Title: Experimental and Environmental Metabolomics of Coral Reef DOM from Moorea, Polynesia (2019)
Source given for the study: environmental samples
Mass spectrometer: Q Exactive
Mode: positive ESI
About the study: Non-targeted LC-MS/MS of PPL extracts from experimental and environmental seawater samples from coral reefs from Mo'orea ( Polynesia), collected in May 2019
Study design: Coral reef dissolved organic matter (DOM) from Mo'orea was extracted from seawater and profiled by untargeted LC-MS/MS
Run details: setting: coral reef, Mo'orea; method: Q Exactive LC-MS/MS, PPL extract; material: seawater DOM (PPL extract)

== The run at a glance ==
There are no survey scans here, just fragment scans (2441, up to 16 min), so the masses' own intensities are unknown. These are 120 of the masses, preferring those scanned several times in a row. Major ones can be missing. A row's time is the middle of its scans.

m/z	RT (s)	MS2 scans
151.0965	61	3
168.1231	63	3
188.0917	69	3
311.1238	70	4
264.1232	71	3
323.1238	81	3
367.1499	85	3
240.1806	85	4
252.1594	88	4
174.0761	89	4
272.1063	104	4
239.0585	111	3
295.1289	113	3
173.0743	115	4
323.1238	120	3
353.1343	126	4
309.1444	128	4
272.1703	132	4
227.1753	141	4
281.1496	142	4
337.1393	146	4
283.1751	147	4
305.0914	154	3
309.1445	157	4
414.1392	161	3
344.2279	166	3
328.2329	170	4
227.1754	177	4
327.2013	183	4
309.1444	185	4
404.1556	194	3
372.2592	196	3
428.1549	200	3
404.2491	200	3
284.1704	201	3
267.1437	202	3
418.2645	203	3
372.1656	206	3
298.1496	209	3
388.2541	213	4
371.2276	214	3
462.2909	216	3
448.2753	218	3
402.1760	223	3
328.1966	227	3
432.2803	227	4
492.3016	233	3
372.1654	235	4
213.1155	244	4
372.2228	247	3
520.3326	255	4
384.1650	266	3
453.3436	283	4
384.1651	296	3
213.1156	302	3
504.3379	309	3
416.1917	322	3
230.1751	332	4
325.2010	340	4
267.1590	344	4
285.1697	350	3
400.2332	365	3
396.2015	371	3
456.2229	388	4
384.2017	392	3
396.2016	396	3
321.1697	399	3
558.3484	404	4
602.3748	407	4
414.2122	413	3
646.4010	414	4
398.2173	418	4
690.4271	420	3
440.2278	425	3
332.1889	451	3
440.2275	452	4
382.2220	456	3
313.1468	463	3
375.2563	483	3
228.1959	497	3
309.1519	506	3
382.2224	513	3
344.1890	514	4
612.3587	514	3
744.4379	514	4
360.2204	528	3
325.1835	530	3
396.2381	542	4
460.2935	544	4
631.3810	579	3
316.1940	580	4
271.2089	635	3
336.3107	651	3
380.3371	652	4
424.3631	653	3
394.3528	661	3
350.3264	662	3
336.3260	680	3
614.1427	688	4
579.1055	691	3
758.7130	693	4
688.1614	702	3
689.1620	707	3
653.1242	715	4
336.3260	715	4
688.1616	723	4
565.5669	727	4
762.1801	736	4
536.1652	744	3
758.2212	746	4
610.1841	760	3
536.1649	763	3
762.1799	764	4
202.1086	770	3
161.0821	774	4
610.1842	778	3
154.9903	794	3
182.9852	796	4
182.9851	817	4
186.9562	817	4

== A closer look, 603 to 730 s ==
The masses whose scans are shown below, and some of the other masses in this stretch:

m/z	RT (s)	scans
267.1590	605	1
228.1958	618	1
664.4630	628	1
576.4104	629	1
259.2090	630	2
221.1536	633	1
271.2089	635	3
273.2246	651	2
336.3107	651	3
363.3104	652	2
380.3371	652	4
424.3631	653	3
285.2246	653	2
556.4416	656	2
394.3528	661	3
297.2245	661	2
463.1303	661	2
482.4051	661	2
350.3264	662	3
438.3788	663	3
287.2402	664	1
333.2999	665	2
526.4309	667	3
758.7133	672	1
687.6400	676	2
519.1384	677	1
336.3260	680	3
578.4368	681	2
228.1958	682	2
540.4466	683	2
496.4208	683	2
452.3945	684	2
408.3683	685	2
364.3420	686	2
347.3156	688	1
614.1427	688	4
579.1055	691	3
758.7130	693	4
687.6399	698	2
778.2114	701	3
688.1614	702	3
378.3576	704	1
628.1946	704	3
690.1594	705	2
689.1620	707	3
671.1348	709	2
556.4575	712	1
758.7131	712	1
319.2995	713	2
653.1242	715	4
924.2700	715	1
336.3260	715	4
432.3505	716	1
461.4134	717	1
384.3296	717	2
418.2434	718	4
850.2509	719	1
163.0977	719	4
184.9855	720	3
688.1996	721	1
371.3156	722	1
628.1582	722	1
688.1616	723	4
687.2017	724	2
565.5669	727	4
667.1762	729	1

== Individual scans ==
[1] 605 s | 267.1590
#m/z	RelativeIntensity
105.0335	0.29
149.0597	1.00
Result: Ion formula C15H23O4+; adduct and structure open. Estimated probability 1.00. Likely class: Benzene and substituted derivatives.
Annotated peaks: 149.0597: C9H9O2+; 105.0335: C7H5O+

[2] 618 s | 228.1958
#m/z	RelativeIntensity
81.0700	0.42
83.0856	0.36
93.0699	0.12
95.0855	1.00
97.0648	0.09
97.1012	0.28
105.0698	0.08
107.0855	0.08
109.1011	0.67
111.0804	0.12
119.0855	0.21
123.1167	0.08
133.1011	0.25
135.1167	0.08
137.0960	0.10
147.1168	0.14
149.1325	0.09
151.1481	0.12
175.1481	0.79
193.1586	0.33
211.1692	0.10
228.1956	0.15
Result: Ion formula C13H26NO2+; adduct and structure open. Estimated probability 1.00.
Annotated peaks: 228.1956: precursor; 211.1692: C13H23O2+ (NH3 lost); 193.1586: C13H21O+ (H2O + NH3 lost); 175.1481: C13H19+ (2 H2O + NH3 lost); 151.1481: C11H19+ (C2H7NO2 lost); 149.1325: C11H17+; 147.1168: C11H15+; 135.1167: C10H15+; 133.1011: C10H13+; 123.1167: C9H15+; 119.0855: C9H11+; 111.0804: C7H11O+; 109.1011: C8H13+; 107.0855: C8H11+; 105.0698: C8H9+; 97.1012: C7H13+; 97.0648: C6H9O+; 95.0855: C7H11+; 93.0699: C7H9+; 83.0856: C6H11+; 81.0700: C6H9+

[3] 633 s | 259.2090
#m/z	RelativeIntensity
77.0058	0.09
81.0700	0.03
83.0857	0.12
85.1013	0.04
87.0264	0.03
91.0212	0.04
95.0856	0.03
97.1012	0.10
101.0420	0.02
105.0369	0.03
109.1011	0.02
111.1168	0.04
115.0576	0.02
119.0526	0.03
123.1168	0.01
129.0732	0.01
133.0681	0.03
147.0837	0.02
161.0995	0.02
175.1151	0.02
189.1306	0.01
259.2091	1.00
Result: C15H31OS+; most likely C15H30OS as [M+H]+. No structure assigned. Estimated probability 0.92.
Annotated peaks: 259.2091: precursor; 189.1306: C10H21OS+ (C5H10 lost); 175.1151: C9H19OS+ (C6H12 lost); 161.0995: C8H17OS+ (C7H14 lost); 147.0837: C7H15OS+; 133.0681: C6H13OS+; 129.0732: C7H13S+; 123.1168: C9H15+; 119.0526: C5H11OS+; 115.0576: C6H11S+; 111.1168: C8H15+; 109.1011: C8H13+; 105.0369: C4H9OS+; 101.0420: C5H9S+; 97.1012: C7H13+; 95.0856: C7H11+; 91.0212: C3H7OS+; 87.0264: C4H7S+; 85.1013: C6H13+; 83.0857: C6H11+; 81.0700: C6H9+; 77.0058: C2H5OS+

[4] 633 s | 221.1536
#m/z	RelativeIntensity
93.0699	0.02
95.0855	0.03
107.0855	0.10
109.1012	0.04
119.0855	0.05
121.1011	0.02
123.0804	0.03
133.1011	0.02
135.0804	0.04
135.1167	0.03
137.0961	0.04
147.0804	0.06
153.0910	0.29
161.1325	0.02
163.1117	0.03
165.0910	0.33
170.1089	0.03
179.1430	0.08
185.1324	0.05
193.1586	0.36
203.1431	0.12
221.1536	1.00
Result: Ion formula C14H21O2+; adduct and structure open. Estimated probability 1.00.
Annotated peaks: 221.1536: precursor; 203.1431: C14H19O+ (H2O lost); 193.1586: C13H21O+ (CO lost); 185.1324: C14H17+ (2 H2O lost); 179.1430: C12H19O+ (C2H2O lost); 165.0910: C10H13O2+ (C4H8 lost); 163.1117: C11H15O+ (C3H6O lost); 161.1325: C12H17+ (C2H4O2 lost); 153.0910: C9H13O2+ (C5H8 lost); 147.0804: C10H11O+ (C4H10O lost); 137.0961: C9H13O+ (C5H8O lost); 135.1167: C10H15+ (C4H6O2 lost); 135.0804: C9H11O+ (C5H10O lost); 133.1011: C10H13+ (C4H8O2 lost); 123.0804: C8H11O+ (C6H10O lost); 121.1011: C9H13+; 119.0855: C9H11+; 109.1012: C8H13+; 107.0855: C8H11+; 95.0855: C7H11+; 93.0699: C7H9+

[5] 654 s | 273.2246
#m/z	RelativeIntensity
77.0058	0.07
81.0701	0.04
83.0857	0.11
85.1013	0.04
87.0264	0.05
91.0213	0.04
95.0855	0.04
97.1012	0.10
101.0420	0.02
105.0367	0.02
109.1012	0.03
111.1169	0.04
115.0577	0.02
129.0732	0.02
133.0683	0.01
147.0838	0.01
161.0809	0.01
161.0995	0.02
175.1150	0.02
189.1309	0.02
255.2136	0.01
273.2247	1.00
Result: C16H33OS+; most likely C16H32OS as [M+H]+. No structure assigned. Estimated probability 0.90.
Annotated peaks: 273.2247: precursor; 255.2136: C16H31S+ (H2O lost); 189.1309: C10H21OS+ (C6H12 lost); 175.1150: C9H19OS+ (C7H14 lost); 161.0995: C8H17OS+; 147.0838: C7H15OS+; 133.0683: C6H13OS+; 129.0732: C7H13S+; 115.0577: C6H11S+; 111.1169: C8H15+; 109.1012: C8H13+; 105.0367: C4H9OS+; 101.0420: C5H9S+; 97.1012: C7H13+; 95.0855: C7H11+; 91.0213: C3H7OS+; 87.0264: C4H7S+; 85.1013: C6H13+; 83.0857: C6H11+; 81.0701: C6H9+; 77.0058: C2H5OS+

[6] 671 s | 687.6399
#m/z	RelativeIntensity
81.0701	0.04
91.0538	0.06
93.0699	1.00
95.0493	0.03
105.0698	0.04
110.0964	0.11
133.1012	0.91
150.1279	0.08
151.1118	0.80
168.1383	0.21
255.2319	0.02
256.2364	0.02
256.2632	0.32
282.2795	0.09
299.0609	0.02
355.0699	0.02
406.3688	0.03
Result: Formula candidates: C44H83N2O3+, score 0.61. The first would be C44H82N2O3 as [M+H]+. If C44H83N2O3+: assigned product ions: 282.2795 C18H36NO+, 256.2632 C16H34NO+, 168.1383 C10H18NO+, 151.1118 C10H15O+, 150.1279 C10H16N+, 133.1012 C10H13+, 110.0964 C7H12N+, 105.0698 C8H9+, 93.0699 C7H9+, 91.0538 C7H7+. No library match.

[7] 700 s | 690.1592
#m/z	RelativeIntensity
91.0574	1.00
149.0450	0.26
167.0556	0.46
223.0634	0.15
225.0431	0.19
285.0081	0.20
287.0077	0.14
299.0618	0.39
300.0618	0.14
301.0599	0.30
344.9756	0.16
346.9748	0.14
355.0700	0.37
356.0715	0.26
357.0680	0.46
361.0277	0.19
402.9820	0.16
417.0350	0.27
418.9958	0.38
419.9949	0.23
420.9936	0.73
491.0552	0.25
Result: No confident formula. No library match.

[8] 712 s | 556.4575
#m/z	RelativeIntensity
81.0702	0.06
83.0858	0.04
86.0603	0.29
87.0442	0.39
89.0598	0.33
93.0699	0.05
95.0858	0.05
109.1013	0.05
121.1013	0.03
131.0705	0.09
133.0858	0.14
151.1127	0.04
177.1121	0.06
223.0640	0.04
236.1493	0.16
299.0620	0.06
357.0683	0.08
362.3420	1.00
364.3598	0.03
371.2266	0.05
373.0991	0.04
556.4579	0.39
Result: Best ion formula, uncertain: C32H62NO6+. This ion alone may not settle the call. Estimated probability 0.67.
Annotated peaks: 556.4579: precursor; 362.3420: C24H44NO+; 236.1493: C10H22NO5+; 131.0705: C6H11O3+; 109.1013: C8H13+; 95.0858: C7H11+; 93.0699: C7H9+; 87.0442: C4H7O2+; 86.0603: C4H8NO+; 81.0702: C6H9+

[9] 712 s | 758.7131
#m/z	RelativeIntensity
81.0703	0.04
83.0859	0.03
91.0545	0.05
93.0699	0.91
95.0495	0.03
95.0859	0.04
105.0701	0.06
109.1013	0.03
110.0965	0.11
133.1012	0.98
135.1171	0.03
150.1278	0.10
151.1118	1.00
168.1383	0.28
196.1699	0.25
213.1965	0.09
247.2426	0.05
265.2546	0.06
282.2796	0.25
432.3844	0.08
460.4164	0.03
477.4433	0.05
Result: Level 4: C48H92N3O3+.
Annotated peaks: 432.3844: C28H50NO2+; 282.2796: C18H36NO+; 247.2426: C18H31+; 213.1965: C12H25N2O+; 196.1699: C12H22NO+; 168.1383: C10H18NO+; 151.1118: C10H15O+; 150.1278: C10H16N+; 133.1012: C10H13+; 110.0965: C7H12N+; 105.0701: C8H9+; 95.0859: C7H11+; 93.0699: C7H9+; 91.0545: C7H7+

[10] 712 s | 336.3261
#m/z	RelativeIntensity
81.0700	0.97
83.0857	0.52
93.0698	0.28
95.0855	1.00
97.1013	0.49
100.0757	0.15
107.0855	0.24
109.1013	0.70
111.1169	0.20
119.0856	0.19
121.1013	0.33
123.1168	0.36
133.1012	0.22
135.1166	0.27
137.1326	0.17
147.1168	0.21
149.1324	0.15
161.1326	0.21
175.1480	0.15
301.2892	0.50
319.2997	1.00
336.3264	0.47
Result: Ion formula C22H42NO+; adduct and structure open. Estimated probability 0.99.
Annotated peaks: 336.3264: precursor; 319.2997: C22H39O+ (NH3 lost); 301.2892: C22H37+ (H2O + NH3 lost); 175.1480: C13H19+; 161.1326: C12H17+; 149.1324: C11H17+; 147.1168: C11H15+; 137.1326: C10H17+; 135.1166: C10H15+; 133.1012: C10H13+; 123.1168: C9H15+; 121.1013: C9H13+; 119.0856: C9H11+; 111.1169: C8H15+; 109.1013: C8H13+; 107.0855: C8H11+; 100.0757: C5H10NO+; 97.1013: C7H13+; 95.0855: C7H11+; 93.0698: C7H9+; 83.0857: C6H11+; 81.0700: C6H9+

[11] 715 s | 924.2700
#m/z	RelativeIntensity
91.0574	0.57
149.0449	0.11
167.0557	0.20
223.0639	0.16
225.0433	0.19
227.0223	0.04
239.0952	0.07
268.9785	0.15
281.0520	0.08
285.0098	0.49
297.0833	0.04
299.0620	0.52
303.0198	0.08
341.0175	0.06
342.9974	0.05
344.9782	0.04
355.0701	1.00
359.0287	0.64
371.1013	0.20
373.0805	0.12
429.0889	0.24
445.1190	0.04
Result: Reads as siloxane background ion. Estimated probability 0.95.

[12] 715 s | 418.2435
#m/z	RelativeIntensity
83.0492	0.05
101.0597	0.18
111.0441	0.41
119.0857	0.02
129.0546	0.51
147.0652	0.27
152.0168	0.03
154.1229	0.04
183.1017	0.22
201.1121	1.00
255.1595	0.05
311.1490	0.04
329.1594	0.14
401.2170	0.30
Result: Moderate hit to (AA-BD)2 cylic, O=C1CCCCC(=O)OCCCCOC(=O)CCCCC(=O)OCCCCO1; C20H32O8 as [M+NH4]+. The formula is firmer than the structure.
Annotated peaks: 401.2170: C20H33O8+ (NH3 lost); 255.1595: C14H23O4+; 201.1121: C10H17O4+; 183.1017: C10H15O3+; 147.0652: C6H11O4+; 129.0546: C6H9O3+; 111.0441: C6H7O2+; 101.0597: C5H9O2+; 83.0492: C5H7O+

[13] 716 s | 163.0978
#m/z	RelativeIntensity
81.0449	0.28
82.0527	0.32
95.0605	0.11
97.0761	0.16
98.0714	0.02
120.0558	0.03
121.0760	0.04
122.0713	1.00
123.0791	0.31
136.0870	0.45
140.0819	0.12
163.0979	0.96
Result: Ion formula C8H11N4+; adduct and structure open. Estimated probability 1.00.
Annotated peaks: 163.0979: precursor; 136.0870: C7H10N3+ (HCN lost); 123.0791: C6H9N3+•; 122.0713: C6H8N3+ (C2H3N lost); 97.0761: C5H9N2+ (C3H2N2 lost); 95.0605: C5H7N2+ (C3H4N2 lost); 81.0449: C4H5N2+ (C4H6N2 lost)

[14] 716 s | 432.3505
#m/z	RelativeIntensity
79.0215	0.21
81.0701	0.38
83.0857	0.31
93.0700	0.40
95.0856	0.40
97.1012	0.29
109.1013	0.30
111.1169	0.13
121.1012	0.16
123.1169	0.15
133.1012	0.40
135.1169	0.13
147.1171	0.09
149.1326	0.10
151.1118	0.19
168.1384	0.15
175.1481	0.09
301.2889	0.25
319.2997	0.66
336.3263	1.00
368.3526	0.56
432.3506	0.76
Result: Best ion formula, uncertain: C24H50NO3S+. Estimated probability 0.76.
Annotated peaks: 432.3506: precursor; 368.3526: C23H46NO2+ (CH4OS lost); 336.3263: C22H42NO+; 319.2997: C22H39O+; 301.2889: C22H37+; 175.1481: C13H19+; 168.1384: C10H18NO+; 151.1118: C10H15O+; 149.1326: C11H17+; 147.1171: C11H15+; 135.1169: C10H15+; 133.1012: C10H13+; 123.1169: C9H15+; 121.1012: C9H13+; 111.1169: C8H15+; 109.1013: C8H13+; 97.1012: C7H13+; 95.0856: C7H11+; 93.0700: C7H9+; 83.0857: C6H11+; 81.0701: C6H9+; 79.0215: C2H7OS+

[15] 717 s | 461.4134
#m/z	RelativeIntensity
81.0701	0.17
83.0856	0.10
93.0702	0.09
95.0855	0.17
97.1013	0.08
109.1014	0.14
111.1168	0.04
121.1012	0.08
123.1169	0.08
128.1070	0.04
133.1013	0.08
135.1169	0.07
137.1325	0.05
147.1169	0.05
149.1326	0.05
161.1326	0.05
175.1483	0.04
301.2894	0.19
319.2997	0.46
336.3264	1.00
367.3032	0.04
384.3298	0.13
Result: By mass alone: 135.1169 C10H15+, 133.1013 C10H13+, 123.1169 C9H15+, 121.1012 C9H13+, 109.1014 C8H13+, 97.1013 C7H13+, 95.0855 C7H11+, 93.0702 C7H9+, 83.0856 C6H11+, 81.0701 C6H9+. No confident formula. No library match.

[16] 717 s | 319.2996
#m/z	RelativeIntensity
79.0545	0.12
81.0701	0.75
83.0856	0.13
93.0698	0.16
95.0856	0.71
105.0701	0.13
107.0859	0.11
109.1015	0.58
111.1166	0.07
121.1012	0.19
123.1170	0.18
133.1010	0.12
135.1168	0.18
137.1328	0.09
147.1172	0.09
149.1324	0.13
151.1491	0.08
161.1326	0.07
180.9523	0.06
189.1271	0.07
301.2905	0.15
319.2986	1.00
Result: Ion formula C22H39O+; adduct and structure open. Estimated probability 1.00. Likely class: Fatty Acyls.
Annotated peaks: 319.2986: precursor; 161.1326: C12H17+; 151.1491: C11H19+; 149.1324: C11H17+; 147.1172: C11H15+; 137.1328: C10H17+; 135.1168: C10H15+; 133.1010: C10H13+; 123.1170: C9H15+; 121.1012: C9H13+; 111.1166: C8H15+; 109.1015: C8H13+; 107.0859: C8H11+; 105.0701: C8H9+; 95.0856: C7H11+; 93.0698: C7H9+; 83.0856: C6H11+; 81.0701: C6H9+; 79.0545: C6H7+

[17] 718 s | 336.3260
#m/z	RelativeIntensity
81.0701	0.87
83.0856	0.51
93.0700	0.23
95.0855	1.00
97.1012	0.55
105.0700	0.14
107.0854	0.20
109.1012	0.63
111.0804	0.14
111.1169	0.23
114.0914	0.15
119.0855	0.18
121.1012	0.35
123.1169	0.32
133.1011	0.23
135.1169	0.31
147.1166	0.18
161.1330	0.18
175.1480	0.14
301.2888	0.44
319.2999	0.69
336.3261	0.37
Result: Ion formula C22H42NO+; adduct and structure open. Estimated probability 0.99.
Annotated peaks: 336.3261: precursor; 319.2999: C22H39O+ (NH3 lost); 301.2888: C22H37+ (H2O + NH3 lost); 175.1480: C13H19+; 161.1330: C12H17+; 147.1166: C11H15+; 135.1169: C10H15+; 133.1011: C10H13+; 123.1169: C9H15+; 121.1012: C9H13+; 119.0855: C9H11+; 114.0914: C6H12NO+; 111.1169: C8H15+; 111.0804: C7H11O+; 109.1012: C8H13+; 107.0854: C8H11+; 105.0700: C8H9+; 97.1012: C7H13+; 95.0855: C7H11+; 93.0700: C7H9+; 83.0856: C6H11+; 81.0701: C6H9+

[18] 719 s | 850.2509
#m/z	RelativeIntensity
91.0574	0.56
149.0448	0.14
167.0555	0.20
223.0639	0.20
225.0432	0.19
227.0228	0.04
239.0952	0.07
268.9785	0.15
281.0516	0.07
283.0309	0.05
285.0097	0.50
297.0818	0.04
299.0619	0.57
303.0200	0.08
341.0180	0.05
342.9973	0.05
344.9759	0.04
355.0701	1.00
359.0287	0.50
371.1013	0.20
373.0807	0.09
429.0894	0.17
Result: Reads as siloxane background ion. Estimated probability 0.95.

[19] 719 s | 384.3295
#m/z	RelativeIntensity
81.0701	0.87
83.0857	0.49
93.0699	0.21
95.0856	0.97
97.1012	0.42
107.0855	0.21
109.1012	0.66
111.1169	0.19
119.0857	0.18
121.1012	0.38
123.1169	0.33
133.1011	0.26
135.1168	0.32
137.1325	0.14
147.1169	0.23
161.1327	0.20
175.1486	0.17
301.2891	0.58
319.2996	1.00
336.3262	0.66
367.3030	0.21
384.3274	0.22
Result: C23H46NOS+; most likely C23H45NOS as [M+H]+. No structure assigned. Estimated probability 0.85.
Annotated peaks: 384.3274: precursor; 367.3030: C23H43OS+ (NH3 lost); 336.3262: C22H42NO+ (CH4S lost); 319.2996: C22H39O+; 301.2891: C22H37+; 175.1486: C13H19+; 161.1327: C12H17+; 147.1169: C11H15+; 137.1325: C10H17+; 135.1168: C10H15+; 133.1011: C10H13+; 123.1169: C9H15+; 121.1012: C9H13+; 119.0857: C9H11+; 111.1169: C8H15+; 109.1012: C8H13+; 107.0855: C8H11+; 97.1012: C7H13+; 95.0856: C7H11+; 93.0699: C7H9+; 83.0857: C6H11+; 81.0701: C6H9+

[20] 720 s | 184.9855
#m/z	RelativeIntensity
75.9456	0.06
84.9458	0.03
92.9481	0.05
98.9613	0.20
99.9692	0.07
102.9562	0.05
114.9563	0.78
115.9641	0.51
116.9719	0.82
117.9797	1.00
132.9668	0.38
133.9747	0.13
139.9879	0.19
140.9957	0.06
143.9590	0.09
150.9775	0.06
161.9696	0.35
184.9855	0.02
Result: Reads as inorganic or metal-containing ion. Estimated probability 0.80.

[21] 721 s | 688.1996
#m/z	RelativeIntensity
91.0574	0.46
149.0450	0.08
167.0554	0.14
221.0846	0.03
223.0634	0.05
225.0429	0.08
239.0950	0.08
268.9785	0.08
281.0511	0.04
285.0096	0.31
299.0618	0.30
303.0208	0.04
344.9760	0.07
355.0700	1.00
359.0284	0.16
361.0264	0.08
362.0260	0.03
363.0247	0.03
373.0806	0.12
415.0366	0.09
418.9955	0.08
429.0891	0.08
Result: Reads as siloxane background ion. Estimated probability 0.95.

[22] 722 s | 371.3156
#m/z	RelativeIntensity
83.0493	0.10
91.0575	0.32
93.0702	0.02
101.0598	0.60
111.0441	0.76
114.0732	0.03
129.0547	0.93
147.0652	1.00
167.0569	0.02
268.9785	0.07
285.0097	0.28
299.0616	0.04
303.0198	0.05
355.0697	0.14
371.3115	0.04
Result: Likely Di(2-ethylhexyl) adipate, CCCCC(CC)COC(=O)CCCCC(=O)OCC(CC)CCCC (C22H42O4, [M+H]+). Estimated probability 0.74. Likely class: Fatty Acyls.
Annotated peaks: 371.3115: precursor; 147.0652: C6H11O4+; 129.0547: C6H9O3+; 111.0441: C6H7O2+; 101.0598: C5H9O2+; 83.0493: C5H7O+
Possible structures for C22H42O4 [M+H]+ (probability): Di(2-ethylhexyl) adipate, CCCCC(CC)COC(=O)CCCCC(=O)OCC(CC)CCCC, p=74%; Dioctyl adipate, CCCCCCCCOC(=O)CCCCC(=O)OCCCCCCCC, p=7%; other, p=19%

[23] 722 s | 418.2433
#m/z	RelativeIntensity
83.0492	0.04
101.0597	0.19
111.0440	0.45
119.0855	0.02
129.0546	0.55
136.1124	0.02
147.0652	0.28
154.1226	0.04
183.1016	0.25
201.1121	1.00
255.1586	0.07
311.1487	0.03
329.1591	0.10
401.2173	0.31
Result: Ion formula C20H36NO8+; adduct and structure open. Estimated probability 1.00.
Annotated peaks: 401.2173: C20H33O8+ (NH3 lost); 329.1591: C16H25O7+ (C4H11NO lost); 255.1586: C14H23O4+; 201.1121: C10H17O4+; 183.1016: C10H15O3+; 147.0652: C6H11O4+; 129.0546: C6H9O3+; 111.0440: C6H7O2+; 101.0597: C5H9O2+

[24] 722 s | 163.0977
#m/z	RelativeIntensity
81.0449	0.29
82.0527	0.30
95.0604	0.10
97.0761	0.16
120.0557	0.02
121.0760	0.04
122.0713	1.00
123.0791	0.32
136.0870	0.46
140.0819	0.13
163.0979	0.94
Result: Ion formula C8H11N4+; adduct and structure open. Estimated probability 1.00.
Annotated peaks: 163.0979: precursor; 136.0870: C7H10N3+ (HCN lost); 123.0791: C6H9N3+•; 122.0713: C6H8N3+ (C2H3N lost); 121.0760: C7H9N2+ (CH2N2 lost); 97.0761: C5H9N2+ (C3H2N2 lost); 95.0604: C5H7N2+ (C3H4N2 lost); 81.0449: C4H5N2+ (C4H6N2 lost)

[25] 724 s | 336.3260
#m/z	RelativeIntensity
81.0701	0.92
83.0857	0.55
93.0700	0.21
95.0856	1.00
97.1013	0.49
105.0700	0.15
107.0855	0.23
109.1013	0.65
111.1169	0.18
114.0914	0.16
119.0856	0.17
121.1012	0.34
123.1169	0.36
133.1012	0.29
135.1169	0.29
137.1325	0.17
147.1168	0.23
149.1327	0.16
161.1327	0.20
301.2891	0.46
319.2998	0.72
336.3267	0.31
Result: C22H42NO+; most likely C22H41NO as [M+H]+. No structure assigned. Estimated probability 0.95.
Annotated peaks: 336.3267: precursor; 319.2998: C22H39O+ (NH3 lost); 301.2891: C22H37+ (H2O + NH3 lost); 161.1327: C12H17+; 149.1327: C11H17+; 147.1168: C11H15+; 137.1325: C10H17+; 135.1169: C10H15+; 133.1012: C10H13+; 123.1169: C9H15+; 121.1012: C9H13+; 119.0856: C9H11+; 114.0914: C6H12NO+; 111.1169: C8H15+; 109.1013: C8H13+; 107.0855: C8H11+; 105.0700: C8H9+; 97.1013: C7H13+; 95.0856: C7H11+; 93.0700: C7H9+; 83.0857: C6H11+; 81.0701: C6H9+

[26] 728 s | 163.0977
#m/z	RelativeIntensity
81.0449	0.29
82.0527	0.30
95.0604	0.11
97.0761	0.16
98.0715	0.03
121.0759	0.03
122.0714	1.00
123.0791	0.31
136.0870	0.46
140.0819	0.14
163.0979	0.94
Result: Ion formula C8H11N4+; adduct and structure open. Estimated probability 1.00.
Annotated peaks: 163.0979: precursor; 136.0870: C7H10N3+ (HCN lost); 123.0791: C6H9N3+•; 122.0714: C6H8N3+ (C2H3N lost); 97.0761: C5H9N2+ (C3H2N2 lost); 95.0604: C5H7N2+ (C3H4N2 lost); 81.0449: C4H5N2+ (C4H6N2 lost)

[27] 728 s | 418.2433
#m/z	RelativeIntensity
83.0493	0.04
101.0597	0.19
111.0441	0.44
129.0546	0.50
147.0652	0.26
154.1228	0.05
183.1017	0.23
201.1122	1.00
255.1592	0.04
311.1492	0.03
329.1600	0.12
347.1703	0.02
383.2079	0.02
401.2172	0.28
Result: Tentative: (AA-BD)2 cylic (C20H32O8, [M+NH4]+), O=C1CCCCC(=O)OCCCCOC(=O)CCCCC(=O)OCCCCO1, or a close isomer.
Annotated peaks: 401.2172: C20H33O8+ (NH3 lost); 255.1592: C14H23O4+; 201.1122: C10H17O4+; 183.1017: C10H15O3+; 147.0652: C6H11O4+; 129.0546: C6H9O3+; 111.0441: C6H7O2+; 101.0597: C5H9O2+; 83.0493: C5H7O+

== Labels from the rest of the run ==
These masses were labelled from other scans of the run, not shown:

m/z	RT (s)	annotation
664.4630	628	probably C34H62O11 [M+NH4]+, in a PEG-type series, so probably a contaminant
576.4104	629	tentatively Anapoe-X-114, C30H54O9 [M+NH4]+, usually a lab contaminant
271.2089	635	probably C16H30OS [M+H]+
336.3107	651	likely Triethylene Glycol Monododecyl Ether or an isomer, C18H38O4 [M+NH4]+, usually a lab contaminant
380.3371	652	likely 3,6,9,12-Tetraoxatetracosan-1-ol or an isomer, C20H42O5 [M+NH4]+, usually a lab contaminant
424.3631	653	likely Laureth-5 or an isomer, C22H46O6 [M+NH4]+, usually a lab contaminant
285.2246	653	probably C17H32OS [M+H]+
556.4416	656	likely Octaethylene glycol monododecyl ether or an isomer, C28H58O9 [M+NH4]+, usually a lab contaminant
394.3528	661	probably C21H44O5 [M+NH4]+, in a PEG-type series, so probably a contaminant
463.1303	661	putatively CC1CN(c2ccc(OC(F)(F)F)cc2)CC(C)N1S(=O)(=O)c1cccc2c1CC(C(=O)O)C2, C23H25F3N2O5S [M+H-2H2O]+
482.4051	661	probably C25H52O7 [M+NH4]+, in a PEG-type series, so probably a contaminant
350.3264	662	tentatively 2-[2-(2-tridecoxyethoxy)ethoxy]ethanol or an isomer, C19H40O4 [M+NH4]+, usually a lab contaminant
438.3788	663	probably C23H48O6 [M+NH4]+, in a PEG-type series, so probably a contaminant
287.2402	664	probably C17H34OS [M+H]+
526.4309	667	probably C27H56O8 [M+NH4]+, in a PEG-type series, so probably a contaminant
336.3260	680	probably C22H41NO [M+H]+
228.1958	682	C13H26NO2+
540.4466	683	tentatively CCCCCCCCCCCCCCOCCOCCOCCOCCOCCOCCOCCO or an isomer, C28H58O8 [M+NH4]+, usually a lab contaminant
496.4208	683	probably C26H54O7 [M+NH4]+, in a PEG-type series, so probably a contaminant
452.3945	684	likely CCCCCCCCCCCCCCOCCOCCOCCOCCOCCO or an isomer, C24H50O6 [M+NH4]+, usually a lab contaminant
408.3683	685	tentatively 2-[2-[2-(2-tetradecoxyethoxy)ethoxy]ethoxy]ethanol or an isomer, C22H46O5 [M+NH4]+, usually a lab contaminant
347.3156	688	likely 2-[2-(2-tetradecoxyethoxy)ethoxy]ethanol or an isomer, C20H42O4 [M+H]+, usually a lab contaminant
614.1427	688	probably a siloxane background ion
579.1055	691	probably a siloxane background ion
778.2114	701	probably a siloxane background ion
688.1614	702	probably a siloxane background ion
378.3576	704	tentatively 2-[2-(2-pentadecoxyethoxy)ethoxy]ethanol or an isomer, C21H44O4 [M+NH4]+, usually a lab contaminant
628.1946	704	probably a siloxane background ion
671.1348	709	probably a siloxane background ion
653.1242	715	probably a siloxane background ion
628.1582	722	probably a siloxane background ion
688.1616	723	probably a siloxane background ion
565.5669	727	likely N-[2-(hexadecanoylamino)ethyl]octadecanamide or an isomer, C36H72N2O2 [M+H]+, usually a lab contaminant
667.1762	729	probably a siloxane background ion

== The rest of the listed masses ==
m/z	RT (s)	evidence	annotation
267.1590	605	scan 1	C15H23O4+
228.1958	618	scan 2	C13H26NO2+
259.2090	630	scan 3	probably C15H30OS [M+H]+
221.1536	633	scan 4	C14H21O2+
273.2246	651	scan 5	probably C16H32OS [M+H]+
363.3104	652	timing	probably [M+H]+ of the molecule that gives 380.3371 (likely 3,6,9,12-Tetraoxatetracosan-1-ol or an isomer), usually a lab contaminant
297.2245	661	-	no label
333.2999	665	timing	probably [M+H]+ of the molecule that gives 350.3264 (tentatively 2-[2-(2-tridecoxyethoxy)ethoxy]ethanol or an isomer), usually a lab contaminant
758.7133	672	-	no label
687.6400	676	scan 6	no label
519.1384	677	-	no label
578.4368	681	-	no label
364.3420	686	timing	probably [M+NH4]+ of the molecule that gives 347.3156 (likely 2-[2-(2-tetradecoxyethoxy)ethoxy]ethanol or an isomer), usually a lab contaminant
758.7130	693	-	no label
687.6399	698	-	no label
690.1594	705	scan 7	no label
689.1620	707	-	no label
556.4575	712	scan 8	tentatively C32H62NO6+
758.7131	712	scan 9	C48H92N3O3+
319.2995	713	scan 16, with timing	probably [M+H-NH3]+ of the molecule that gives 336.3260 (C22H41NO)
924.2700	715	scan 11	probably a siloxane background ion
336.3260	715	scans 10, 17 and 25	probably C22H41NO [M+H]+
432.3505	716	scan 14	tentatively C24H50NO3S+
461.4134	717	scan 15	no label
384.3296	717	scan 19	probably C23H45NOS [M+H]+
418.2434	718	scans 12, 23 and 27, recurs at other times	tentatively (AA-BD)2 cylic or an isomer, C20H32O8 [M+NH4]+, usually a lab contaminant (perhaps background, or a peak's tail)
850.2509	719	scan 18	probably a siloxane background ion
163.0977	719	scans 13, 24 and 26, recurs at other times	C8H11N4+ (perhaps background, or a peak's tail)
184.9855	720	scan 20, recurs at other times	probably an inorganic or metal-containing ion (perhaps background, or a peak's tail)
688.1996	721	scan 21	probably a siloxane background ion
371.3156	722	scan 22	likely Di(2-ethylhexyl) adipate, C22H42O4 [M+H]+, usually a lab contaminant
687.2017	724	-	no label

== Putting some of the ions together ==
- At 652 s, 2 masses probably come from one molecule, likely 3,6,9,12-Tetraoxatetracosan-1-ol or an isomer (C20H42O5), usually a lab contaminant: 380.3371 [M+NH4]+ and 363.3104 [M+H]+.
- At 662 s, 2 masses probably come from one molecule, tentatively 2-[2-(2-tridecoxyethoxy)ethoxy]ethanol or an isomer (C19H40O4), usually a lab contaminant: 350.3264 [M+NH4]+ and 333.2999 [M+H]+.
- At 688 s, 2 masses probably come from one molecule, likely 2-[2-(2-tetradecoxyethoxy)ethoxy]ethanol or an isomer (C20H42O4), usually a lab contaminant: 347.3156 [M+H]+ and 364.3420 [M+NH4]+.
- At 715 s, 2 masses probably come from one molecule, C22H41NO: 336.3260 [M+H]+ and 319.2995 [M+H-NH3]+.